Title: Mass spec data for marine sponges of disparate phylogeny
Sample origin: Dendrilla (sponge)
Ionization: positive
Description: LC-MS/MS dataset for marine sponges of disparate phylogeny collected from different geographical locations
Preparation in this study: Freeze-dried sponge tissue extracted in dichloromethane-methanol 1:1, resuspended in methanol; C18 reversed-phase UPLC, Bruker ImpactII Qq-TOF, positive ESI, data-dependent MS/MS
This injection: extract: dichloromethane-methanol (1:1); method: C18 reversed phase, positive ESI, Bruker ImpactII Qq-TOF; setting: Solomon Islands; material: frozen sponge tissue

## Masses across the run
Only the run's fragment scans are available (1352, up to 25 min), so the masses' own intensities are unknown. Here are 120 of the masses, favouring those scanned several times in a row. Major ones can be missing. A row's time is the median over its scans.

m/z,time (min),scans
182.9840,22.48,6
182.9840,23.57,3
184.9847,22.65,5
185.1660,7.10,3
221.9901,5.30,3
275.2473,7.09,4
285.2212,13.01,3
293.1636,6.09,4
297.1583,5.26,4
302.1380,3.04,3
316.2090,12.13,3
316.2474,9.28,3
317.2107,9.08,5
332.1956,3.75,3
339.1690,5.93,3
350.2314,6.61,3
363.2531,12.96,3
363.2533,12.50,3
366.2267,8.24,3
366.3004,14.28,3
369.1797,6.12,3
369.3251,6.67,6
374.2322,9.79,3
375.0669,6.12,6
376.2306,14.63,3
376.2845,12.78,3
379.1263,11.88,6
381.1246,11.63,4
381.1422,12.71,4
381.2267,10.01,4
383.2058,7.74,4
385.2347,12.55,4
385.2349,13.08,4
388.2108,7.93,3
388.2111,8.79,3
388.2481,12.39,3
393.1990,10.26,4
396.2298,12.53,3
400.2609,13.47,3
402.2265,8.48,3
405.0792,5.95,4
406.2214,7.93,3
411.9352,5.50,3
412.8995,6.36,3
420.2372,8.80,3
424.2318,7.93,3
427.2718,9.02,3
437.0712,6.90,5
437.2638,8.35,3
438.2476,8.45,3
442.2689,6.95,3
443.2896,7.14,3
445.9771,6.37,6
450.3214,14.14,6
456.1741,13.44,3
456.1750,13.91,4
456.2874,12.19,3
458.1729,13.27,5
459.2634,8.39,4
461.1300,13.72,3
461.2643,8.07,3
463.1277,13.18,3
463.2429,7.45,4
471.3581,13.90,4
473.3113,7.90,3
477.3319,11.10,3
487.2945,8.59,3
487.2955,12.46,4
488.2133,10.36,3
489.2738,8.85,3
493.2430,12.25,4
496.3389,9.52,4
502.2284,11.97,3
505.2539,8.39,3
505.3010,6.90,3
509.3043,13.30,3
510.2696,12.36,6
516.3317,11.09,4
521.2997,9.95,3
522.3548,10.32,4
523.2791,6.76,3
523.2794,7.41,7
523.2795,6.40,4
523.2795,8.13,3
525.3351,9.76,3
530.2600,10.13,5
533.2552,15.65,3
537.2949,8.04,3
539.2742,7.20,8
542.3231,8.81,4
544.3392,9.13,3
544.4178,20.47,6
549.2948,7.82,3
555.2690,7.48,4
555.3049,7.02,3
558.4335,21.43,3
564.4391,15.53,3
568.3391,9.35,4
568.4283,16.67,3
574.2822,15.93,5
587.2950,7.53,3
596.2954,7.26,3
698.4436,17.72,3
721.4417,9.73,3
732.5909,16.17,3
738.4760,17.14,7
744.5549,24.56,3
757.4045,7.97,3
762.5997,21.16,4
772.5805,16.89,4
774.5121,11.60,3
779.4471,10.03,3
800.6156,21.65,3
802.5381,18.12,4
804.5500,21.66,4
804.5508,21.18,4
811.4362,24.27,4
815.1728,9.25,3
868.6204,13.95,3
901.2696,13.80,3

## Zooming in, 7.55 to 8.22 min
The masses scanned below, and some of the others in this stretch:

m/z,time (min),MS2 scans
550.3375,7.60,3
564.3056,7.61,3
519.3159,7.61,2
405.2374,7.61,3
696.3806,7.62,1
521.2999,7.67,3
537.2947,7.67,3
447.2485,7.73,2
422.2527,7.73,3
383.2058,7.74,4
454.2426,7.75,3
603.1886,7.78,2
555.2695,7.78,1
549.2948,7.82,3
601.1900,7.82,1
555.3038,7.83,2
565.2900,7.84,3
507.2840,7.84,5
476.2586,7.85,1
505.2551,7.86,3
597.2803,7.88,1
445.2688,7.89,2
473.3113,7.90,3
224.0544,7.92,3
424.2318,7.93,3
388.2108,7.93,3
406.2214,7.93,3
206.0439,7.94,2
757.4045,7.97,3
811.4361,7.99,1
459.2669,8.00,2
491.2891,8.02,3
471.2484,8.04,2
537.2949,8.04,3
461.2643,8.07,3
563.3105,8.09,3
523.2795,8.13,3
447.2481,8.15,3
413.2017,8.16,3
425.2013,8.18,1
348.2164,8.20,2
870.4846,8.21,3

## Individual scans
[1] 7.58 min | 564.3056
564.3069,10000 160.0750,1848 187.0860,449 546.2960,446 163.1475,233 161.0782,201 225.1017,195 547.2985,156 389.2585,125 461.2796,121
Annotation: Ion formula probably C32H42N3O6+. (p = 0.65).
Assigned peaks:
m/z 160.0750 C10H10NO+
m/z 163.1475 C12H19+
m/z 187.0860 C11H11N2O+
m/z 225.1017 C14H13N2O+
m/z 389.2585 C26H33N2O+
m/z 461.2796 C29H37N2O3+
m/z 546.2960 C32H40N3O5+
m/z 564.3069 C32H42N3O6+ (precursor)

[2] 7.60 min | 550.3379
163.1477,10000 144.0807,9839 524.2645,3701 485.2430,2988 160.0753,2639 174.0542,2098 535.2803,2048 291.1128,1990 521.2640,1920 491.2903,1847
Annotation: By mass alone: 163.1477 C12H19+, 144.0807 C10H10N+. Formula: undetermined. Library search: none.

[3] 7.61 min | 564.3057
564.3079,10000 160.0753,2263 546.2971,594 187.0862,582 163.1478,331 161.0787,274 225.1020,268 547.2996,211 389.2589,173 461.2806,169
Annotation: Ion formula probably C32H42N3O6+. (p = 0.65).
Assigned peaks:
m/z 160.0753 C10H10NO+
m/z 163.1478 C12H19+
m/z 187.0862 C11H11N2O+
m/z 225.1020 C14H13N2O+
m/z 389.2589 C26H33N2O+
m/z 461.2806 C29H37N2O3+
m/z 546.2971 C32H40N3O5+
m/z 564.3079 C32H42N3O6+ (precursor)

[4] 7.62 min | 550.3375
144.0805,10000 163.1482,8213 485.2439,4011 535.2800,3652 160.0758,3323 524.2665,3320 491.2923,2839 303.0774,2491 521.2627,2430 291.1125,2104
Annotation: By mass alone: 163.1482 C12H19+, 144.0805 C10H10N+. Formula: undetermined. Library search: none.

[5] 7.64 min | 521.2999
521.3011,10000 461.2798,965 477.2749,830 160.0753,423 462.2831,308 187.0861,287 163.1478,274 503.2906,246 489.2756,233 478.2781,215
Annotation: Neutral losses: H2O to 503.2906, CH4O to 489.2756, C2H4O2 to 461.2798. Candidate ion formulas, none certain: C31H41N2O5+ 0.68. The first would be C31H40N2O5 as [M+H]+. Assuming C31H41N2O5+: assigned product ions: 503.2906 C31H39N2O4+, 489.2756 C30H37N2O4+, 477.2749 C29H37N2O4+, 461.2798 C29H37N2O3+, 187.0861 C11H11N2O+, 163.1478 C12H19+, 160.0753 C10H10NO+. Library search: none.

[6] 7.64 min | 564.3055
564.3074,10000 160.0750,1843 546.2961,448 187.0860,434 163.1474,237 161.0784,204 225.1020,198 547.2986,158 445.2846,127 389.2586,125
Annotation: Ion formula probably C32H42N3O6+. (p = 0.65).
Assigned peaks:
m/z 160.0750 C10H10NO+
m/z 163.1474 C12H19+
m/z 187.0860 C11H11N2O+
m/z 225.1020 C14H13N2O+
m/z 389.2586 C26H33N2O+
m/z 445.2846 C29H37N2O2+
m/z 546.2961 C32H40N3O5+
m/z 564.3074 C32H42N3O6+ (precursor)

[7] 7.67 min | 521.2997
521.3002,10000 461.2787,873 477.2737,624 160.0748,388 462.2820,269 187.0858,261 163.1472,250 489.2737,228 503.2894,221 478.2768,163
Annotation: Neutral losses: H2O to 503.2894, CH4O to 489.2737, C2H4O2 to 461.2787. Formula: undetermined. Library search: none.

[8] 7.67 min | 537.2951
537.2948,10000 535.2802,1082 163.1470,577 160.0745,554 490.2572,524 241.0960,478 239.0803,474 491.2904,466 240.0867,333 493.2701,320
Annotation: Neutral losses: CH2O2 to 491.2904. Candidate ion formulas, none certain: C31H41N2O6+ 0.52. The first would be C31H40N2O6 as [M+H]+. Assuming C31H41N2O6+: fragments: 493.2701 C29H37N2O5+, 491.2904 C30H39N2O4+, 490.2572 C30H36NO5+, 241.0960 C14H13N2O2+, 240.0867 C11H14NO5+, 239.0803 C14H11N2O2+, 163.1470 C12H19+, 160.0745 C10H10NO+. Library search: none.

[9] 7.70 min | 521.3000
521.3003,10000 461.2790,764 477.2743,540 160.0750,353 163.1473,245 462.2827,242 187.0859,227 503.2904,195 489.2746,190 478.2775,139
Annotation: Neutral losses: H2O to 503.2904, CH4O to 489.2746, C2H4O2 to 461.2790. Formula: undetermined. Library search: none.

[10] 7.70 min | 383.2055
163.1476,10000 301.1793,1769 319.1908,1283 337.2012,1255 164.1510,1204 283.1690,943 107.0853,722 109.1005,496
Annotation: C20H31O7+; most likely C20H30O7 as [M+H]+. No structure assigned. (p = 0.82).
Assigned peaks:
m/z 107.0853 C8H11+
m/z 109.1005 C8H13+
m/z 163.1476 C12H19+
m/z 283.1690 C19H23O2+
m/z 301.1793 C19H25O3+
m/z 319.1908 C19H27O4+
m/z 337.2012 C19H29O5+

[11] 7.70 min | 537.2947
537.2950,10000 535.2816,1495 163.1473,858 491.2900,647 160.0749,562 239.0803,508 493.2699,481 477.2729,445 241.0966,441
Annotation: Ion formula probably C31H41N2O6+. This ion alone may not settle the call. (p = 0.52).
Assigned peaks:
m/z 160.0749 C10H10NO+
m/z 163.1473 C12H19+
m/z 239.0803 C14H11N2O2+
m/z 241.0966 C14H13N2O2+
m/z 477.2729 C29H37N2O4+
m/z 491.2900 C30H39N2O4+
m/z 493.2699 C29H37N2O5+
m/z 537.2950 C31H41N2O6+ (precursor)

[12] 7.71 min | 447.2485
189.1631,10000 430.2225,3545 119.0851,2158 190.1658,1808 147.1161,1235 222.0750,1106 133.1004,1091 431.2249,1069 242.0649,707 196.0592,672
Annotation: Neutral losses: NH3 to 430.2225. Candidate ion formulas, none certain: C24H35N2O6+ 0.79; C22H36N2NaO6+ 0.15. Assuming C24H35N2O6+: assigned ions: 430.2225 C24H32NO6+, 242.0649 C10H12NO6+, 222.0750 C11H12NO4+, 196.0592 C9H10NO4+, 189.1631 C14H21+, 147.1161 C11H15+, 133.1004 C10H13+, 119.0851 C9H11+. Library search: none.

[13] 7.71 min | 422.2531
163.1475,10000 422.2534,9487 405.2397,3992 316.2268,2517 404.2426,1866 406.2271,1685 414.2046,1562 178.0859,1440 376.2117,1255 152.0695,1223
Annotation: Ion formula probably C23H36NO6+. (p = 0.87).
Assigned peaks:
m/z 152.0695 C8H10NO2+
m/z 163.1475 C12H19+
m/z 178.0859 C10H12NO2+
m/z 316.2268 C20H30NO2+
m/z 376.2117 C21H30NO5+
m/z 404.2426 C23H34NO5+
m/z 422.2534 C23H36NO6+ (precursor)

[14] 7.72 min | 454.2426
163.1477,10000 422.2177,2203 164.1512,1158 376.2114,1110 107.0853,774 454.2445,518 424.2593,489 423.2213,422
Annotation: Neutral losses: CH4O to 422.2177. By mass alone: 163.1477 C12H19+, 107.0853 C8H11+. Candidate ion formulas, none certain: C23H36NO8+ 0.49. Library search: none.

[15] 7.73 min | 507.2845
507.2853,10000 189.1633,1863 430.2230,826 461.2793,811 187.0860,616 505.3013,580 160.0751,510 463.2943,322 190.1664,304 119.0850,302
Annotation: Neutral losses: CO2 to 463.2943, CH2O2 to 461.2793. By mass alone: 119.0850 C9H11+. Formula: undetermined. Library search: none.

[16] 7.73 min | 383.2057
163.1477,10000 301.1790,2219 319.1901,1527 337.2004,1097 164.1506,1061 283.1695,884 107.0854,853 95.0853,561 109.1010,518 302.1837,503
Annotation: C20H31O7+; most likely C20H30O7 as [M+H]+. No structure assigned. (p = 0.82).
Assigned peaks:
m/z 95.0853 C7H11+
m/z 107.0854 C8H11+
m/z 109.1010 C8H13+
m/z 163.1477 C12H19+
m/z 283.1695 C19H23O2+
m/z 301.1790 C19H25O3+
m/z 319.1901 C19H27O4+
m/z 337.2004 C19H29O5+

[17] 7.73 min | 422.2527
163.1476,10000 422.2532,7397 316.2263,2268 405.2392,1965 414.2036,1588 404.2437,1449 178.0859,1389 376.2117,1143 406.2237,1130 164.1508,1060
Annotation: Ion formula probably C23H36NO6+. (p = 0.87).
Assigned peaks:
m/z 163.1476 C12H19+
m/z 178.0859 C10H12NO2+
m/z 316.2263 C20H30NO2+
m/z 376.2117 C21H30NO5+
m/z 404.2437 C23H34NO5+
m/z 406.2237 C22H32NO6+
m/z 422.2532 C23H36NO6+ (precursor)

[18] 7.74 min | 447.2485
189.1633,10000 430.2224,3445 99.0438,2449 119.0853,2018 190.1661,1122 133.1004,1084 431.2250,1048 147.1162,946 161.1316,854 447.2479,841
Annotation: Neutral losses: NH3 to 430.2224. Candidate ion formulas, none certain: C24H35N2O6+ 0.73; C22H36N2NaO6+ 0.11. Assuming C24H35N2O6+: peaks explained: 430.2224 C24H32NO6+, 189.1633 C14H21+, 161.1316 C12H17+, 147.1162 C11H15+, 133.1004 C10H13+, 119.0853 C9H11+, 99.0438 C5H7O2+. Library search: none.

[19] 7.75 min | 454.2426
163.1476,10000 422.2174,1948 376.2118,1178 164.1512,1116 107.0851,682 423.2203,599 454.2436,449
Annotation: Neutral losses: CH4O to 422.2174. By mass alone: 163.1476 C12H19+, 107.0851 C8H11+. Formula: undetermined. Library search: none.

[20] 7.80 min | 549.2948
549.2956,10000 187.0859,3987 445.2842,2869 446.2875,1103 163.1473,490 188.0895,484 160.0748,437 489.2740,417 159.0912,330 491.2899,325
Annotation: Neutral losses: C2H4O2 to 489.2740. By mass alone: 159.0912 C10H11N2+. Candidate ion formulas, none certain: C32H41N2O6+ 0.08. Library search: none.

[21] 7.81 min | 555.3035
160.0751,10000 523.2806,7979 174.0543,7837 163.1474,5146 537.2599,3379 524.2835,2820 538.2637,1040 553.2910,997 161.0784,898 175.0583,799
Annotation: Ion formula probably C31H43N2O7+. (p = 0.81).
Assigned peaks:
m/z 160.0751 C10H10NO+
m/z 163.1474 C12H19+
m/z 174.0543 C10H8NO2+
m/z 523.2806 C30H39N2O6+

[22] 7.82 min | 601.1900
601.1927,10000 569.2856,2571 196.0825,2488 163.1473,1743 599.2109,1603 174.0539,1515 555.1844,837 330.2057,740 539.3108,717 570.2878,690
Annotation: Neutral losses: CH2O2 to 555.1844. Formula: undetermined. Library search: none.

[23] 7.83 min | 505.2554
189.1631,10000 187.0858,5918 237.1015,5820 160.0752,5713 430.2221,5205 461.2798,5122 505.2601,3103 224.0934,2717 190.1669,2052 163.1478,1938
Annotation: Neutral losses: C2H5NO2 to 430.2221. By mass alone: 163.1478 C12H19+. Formula: undetermined. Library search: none.

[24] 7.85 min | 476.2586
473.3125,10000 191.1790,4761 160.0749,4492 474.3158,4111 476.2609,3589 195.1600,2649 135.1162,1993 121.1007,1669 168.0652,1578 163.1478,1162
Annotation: By mass alone: 163.1478 C12H19+, 135.1162 C10H15+, 121.1007 C9H13+. Formula: undetermined. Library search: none.

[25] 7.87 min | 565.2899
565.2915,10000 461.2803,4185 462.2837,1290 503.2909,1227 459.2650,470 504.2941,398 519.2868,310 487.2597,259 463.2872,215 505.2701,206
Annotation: Candidate ion formulas, none certain: C32H41N2O7+ 0.44. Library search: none.

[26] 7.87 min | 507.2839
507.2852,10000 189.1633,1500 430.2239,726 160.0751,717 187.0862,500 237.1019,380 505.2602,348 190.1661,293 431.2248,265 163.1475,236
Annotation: Formula: undetermined. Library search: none.

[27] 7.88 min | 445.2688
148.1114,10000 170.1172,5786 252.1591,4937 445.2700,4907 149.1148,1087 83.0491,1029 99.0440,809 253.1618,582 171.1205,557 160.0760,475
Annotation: Ion formula probably C25H37N2O5+. (p = 0.66).
Assigned peaks:
m/z 83.0491 C5H7O+
m/z 99.0440 C5H7O2+
m/z 148.1114 C10H14N+
m/z 160.0760 C10H10NO+
m/z 170.1172 C9H16NO2+
m/z 252.1591 C14H22NO3+
m/z 445.2700 C25H37N2O5+ (precursor)

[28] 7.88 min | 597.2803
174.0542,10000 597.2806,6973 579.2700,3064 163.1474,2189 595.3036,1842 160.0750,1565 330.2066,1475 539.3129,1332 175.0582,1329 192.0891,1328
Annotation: Ion formula probably C33H37N6O5+. (p = 0.51).
Assigned peaks:
m/z 160.0750 C10H10NO+
m/z 163.1474 C12H19+
m/z 174.0542 C10H8NO2+
m/z 330.2066 C20H28NO3+
m/z 579.2700 C33H35N6O4+
m/z 597.2806 C33H37N6O5+ (precursor)

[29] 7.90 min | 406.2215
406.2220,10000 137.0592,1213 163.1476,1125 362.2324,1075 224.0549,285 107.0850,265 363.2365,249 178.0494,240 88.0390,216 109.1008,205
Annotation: C22H32NO6+; most likely C22H31NO6 as [M+H]+. No structure assigned. (p = 0.77).
Assigned peaks:
m/z 88.0390 C3H6NO2+
m/z 107.0850 C8H11+
m/z 109.1008 C8H13+
m/z 137.0592 C8H9O2+
m/z 163.1476 C12H19+
m/z 178.0494 C9H8NO3+
m/z 224.0549 C10H10NO5+
m/z 362.2324 C21H32NO4+
m/z 406.2220 C22H32NO6+ (precursor)

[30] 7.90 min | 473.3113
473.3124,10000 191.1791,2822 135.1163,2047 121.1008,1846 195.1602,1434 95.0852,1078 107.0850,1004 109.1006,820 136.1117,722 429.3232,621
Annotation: Neutral losses: CO2 to 429.3232. By mass alone: 136.1117 C9H14N+, 135.1163 C10H15+, 121.1008 C9H13+, 109.1006 C8H13+, 107.0850 C8H11+, 95.0852 C7H11+. Formula: undetermined. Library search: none.

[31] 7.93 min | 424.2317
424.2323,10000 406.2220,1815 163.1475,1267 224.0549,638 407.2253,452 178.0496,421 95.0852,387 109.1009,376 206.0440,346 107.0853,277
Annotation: Ion formula probably C22H34NO7+. (p = 0.78).
Assigned peaks:
m/z 95.0852 C7H11+
m/z 107.0853 C8H11+
m/z 109.1009 C8H13+
m/z 163.1475 C12H19+
m/z 178.0496 C9H8NO3+
m/z 206.0440 C10H8NO4+
m/z 224.0549 C10H10NO5+
m/z 406.2220 C22H32NO6+
m/z 424.2323 C22H34NO7+ (precursor)

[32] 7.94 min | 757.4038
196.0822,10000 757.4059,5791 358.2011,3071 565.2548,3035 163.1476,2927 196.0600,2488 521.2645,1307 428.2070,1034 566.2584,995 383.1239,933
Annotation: By mass alone: 163.1476 C12H19+. Candidate ion formulas, none certain: C37H62N2O12P+ 0.15. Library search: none.

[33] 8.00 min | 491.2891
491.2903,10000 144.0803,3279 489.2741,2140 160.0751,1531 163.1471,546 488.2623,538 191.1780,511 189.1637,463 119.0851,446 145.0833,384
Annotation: Ion formula probably C30H39N2O4+. (p = 0.65).
Assigned peaks:
m/z 119.0851 C9H11+
m/z 144.0803 C10H10N+
m/z 160.0751 C10H10NO+
m/z 163.1471 C12H19+
m/z 189.1637 C14H21+
m/z 191.1780 C14H23+
m/z 491.2903 C30H39N2O4+ (precursor)

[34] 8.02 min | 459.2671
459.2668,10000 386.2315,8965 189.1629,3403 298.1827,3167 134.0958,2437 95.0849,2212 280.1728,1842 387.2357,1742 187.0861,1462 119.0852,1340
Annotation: By mass alone: 134.0958 C9H12N+, 119.0852 C9H11+. Formula: undetermined. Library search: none.

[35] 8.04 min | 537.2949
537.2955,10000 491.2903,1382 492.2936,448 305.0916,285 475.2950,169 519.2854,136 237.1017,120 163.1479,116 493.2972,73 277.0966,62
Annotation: Ion formula probably C31H41N2O6+. (p = 0.51).
Assigned peaks:
m/z 163.1479 C12H19+
m/z 237.1017 C15H13N2O+
m/z 277.0966 C17H13N2O2+
m/z 305.0916 C18H13N2O3+
m/z 475.2950 C30H39N2O3+
m/z 491.2903 C30H39N2O4+
m/z 519.2854 C31H39N2O5+
m/z 537.2955 C31H41N2O6+ (precursor)

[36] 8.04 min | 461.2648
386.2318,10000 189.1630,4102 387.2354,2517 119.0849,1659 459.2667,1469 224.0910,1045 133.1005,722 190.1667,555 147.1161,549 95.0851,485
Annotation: Ion formula probably C28H38NaO4+. This ion alone may not settle the call. Some main peaks are unassigned, so the spectrum may be mixed.

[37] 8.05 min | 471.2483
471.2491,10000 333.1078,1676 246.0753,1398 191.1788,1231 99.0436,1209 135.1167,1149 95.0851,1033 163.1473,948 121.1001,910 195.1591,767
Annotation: By mass alone: 135.1167 C10H15+, 95.0851 C7H11+. Formula: undetermined. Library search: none.

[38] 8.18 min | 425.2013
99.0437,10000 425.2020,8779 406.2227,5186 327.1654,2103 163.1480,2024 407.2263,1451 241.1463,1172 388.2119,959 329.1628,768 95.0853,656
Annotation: By mass alone: 163.1480 C12H19+, 95.0853 C7H11+. Formula: undetermined. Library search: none.

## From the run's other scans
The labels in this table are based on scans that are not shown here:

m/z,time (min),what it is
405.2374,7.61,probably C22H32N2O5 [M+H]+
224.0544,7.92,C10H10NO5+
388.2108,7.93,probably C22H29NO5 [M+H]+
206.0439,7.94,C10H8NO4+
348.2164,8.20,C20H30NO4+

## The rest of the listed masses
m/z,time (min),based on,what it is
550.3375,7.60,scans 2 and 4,unlabelled
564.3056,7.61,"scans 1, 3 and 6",tentatively C32H42N3O6+
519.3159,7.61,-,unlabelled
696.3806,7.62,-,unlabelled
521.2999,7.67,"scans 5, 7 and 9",unlabelled
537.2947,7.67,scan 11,tentatively C31H41N2O6+
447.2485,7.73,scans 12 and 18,unlabelled
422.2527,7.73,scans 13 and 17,tentatively C23H36NO6+
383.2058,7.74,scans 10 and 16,probably C20H30O7 [M+H]+
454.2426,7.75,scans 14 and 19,unlabelled
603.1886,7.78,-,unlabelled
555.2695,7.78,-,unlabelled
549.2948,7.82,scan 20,unlabelled
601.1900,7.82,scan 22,unlabelled
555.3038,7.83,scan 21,tentatively C31H43N2O7+
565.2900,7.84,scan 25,unlabelled
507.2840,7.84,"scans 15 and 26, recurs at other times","unlabelled (perhaps background, or a peak's tail)"
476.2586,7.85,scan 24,unlabelled
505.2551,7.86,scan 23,unlabelled
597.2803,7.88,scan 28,tentatively C33H37N6O5+
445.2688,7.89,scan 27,tentatively C25H37N2O5+
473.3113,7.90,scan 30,unlabelled
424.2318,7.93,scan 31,tentatively C22H34NO7+
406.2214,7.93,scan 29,probably C22H31NO6 [M+H]+
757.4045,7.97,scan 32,unlabelled
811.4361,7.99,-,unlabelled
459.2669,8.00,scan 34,unlabelled
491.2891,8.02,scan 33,tentatively C30H39N2O4+
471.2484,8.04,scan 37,unlabelled
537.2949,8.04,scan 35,tentatively C31H41N2O6+
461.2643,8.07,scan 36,tentatively C28H38NaO4+ (the spectrum may be mixed)
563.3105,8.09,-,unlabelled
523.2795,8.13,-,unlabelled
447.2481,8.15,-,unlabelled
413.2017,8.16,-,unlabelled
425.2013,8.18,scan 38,unlabelled
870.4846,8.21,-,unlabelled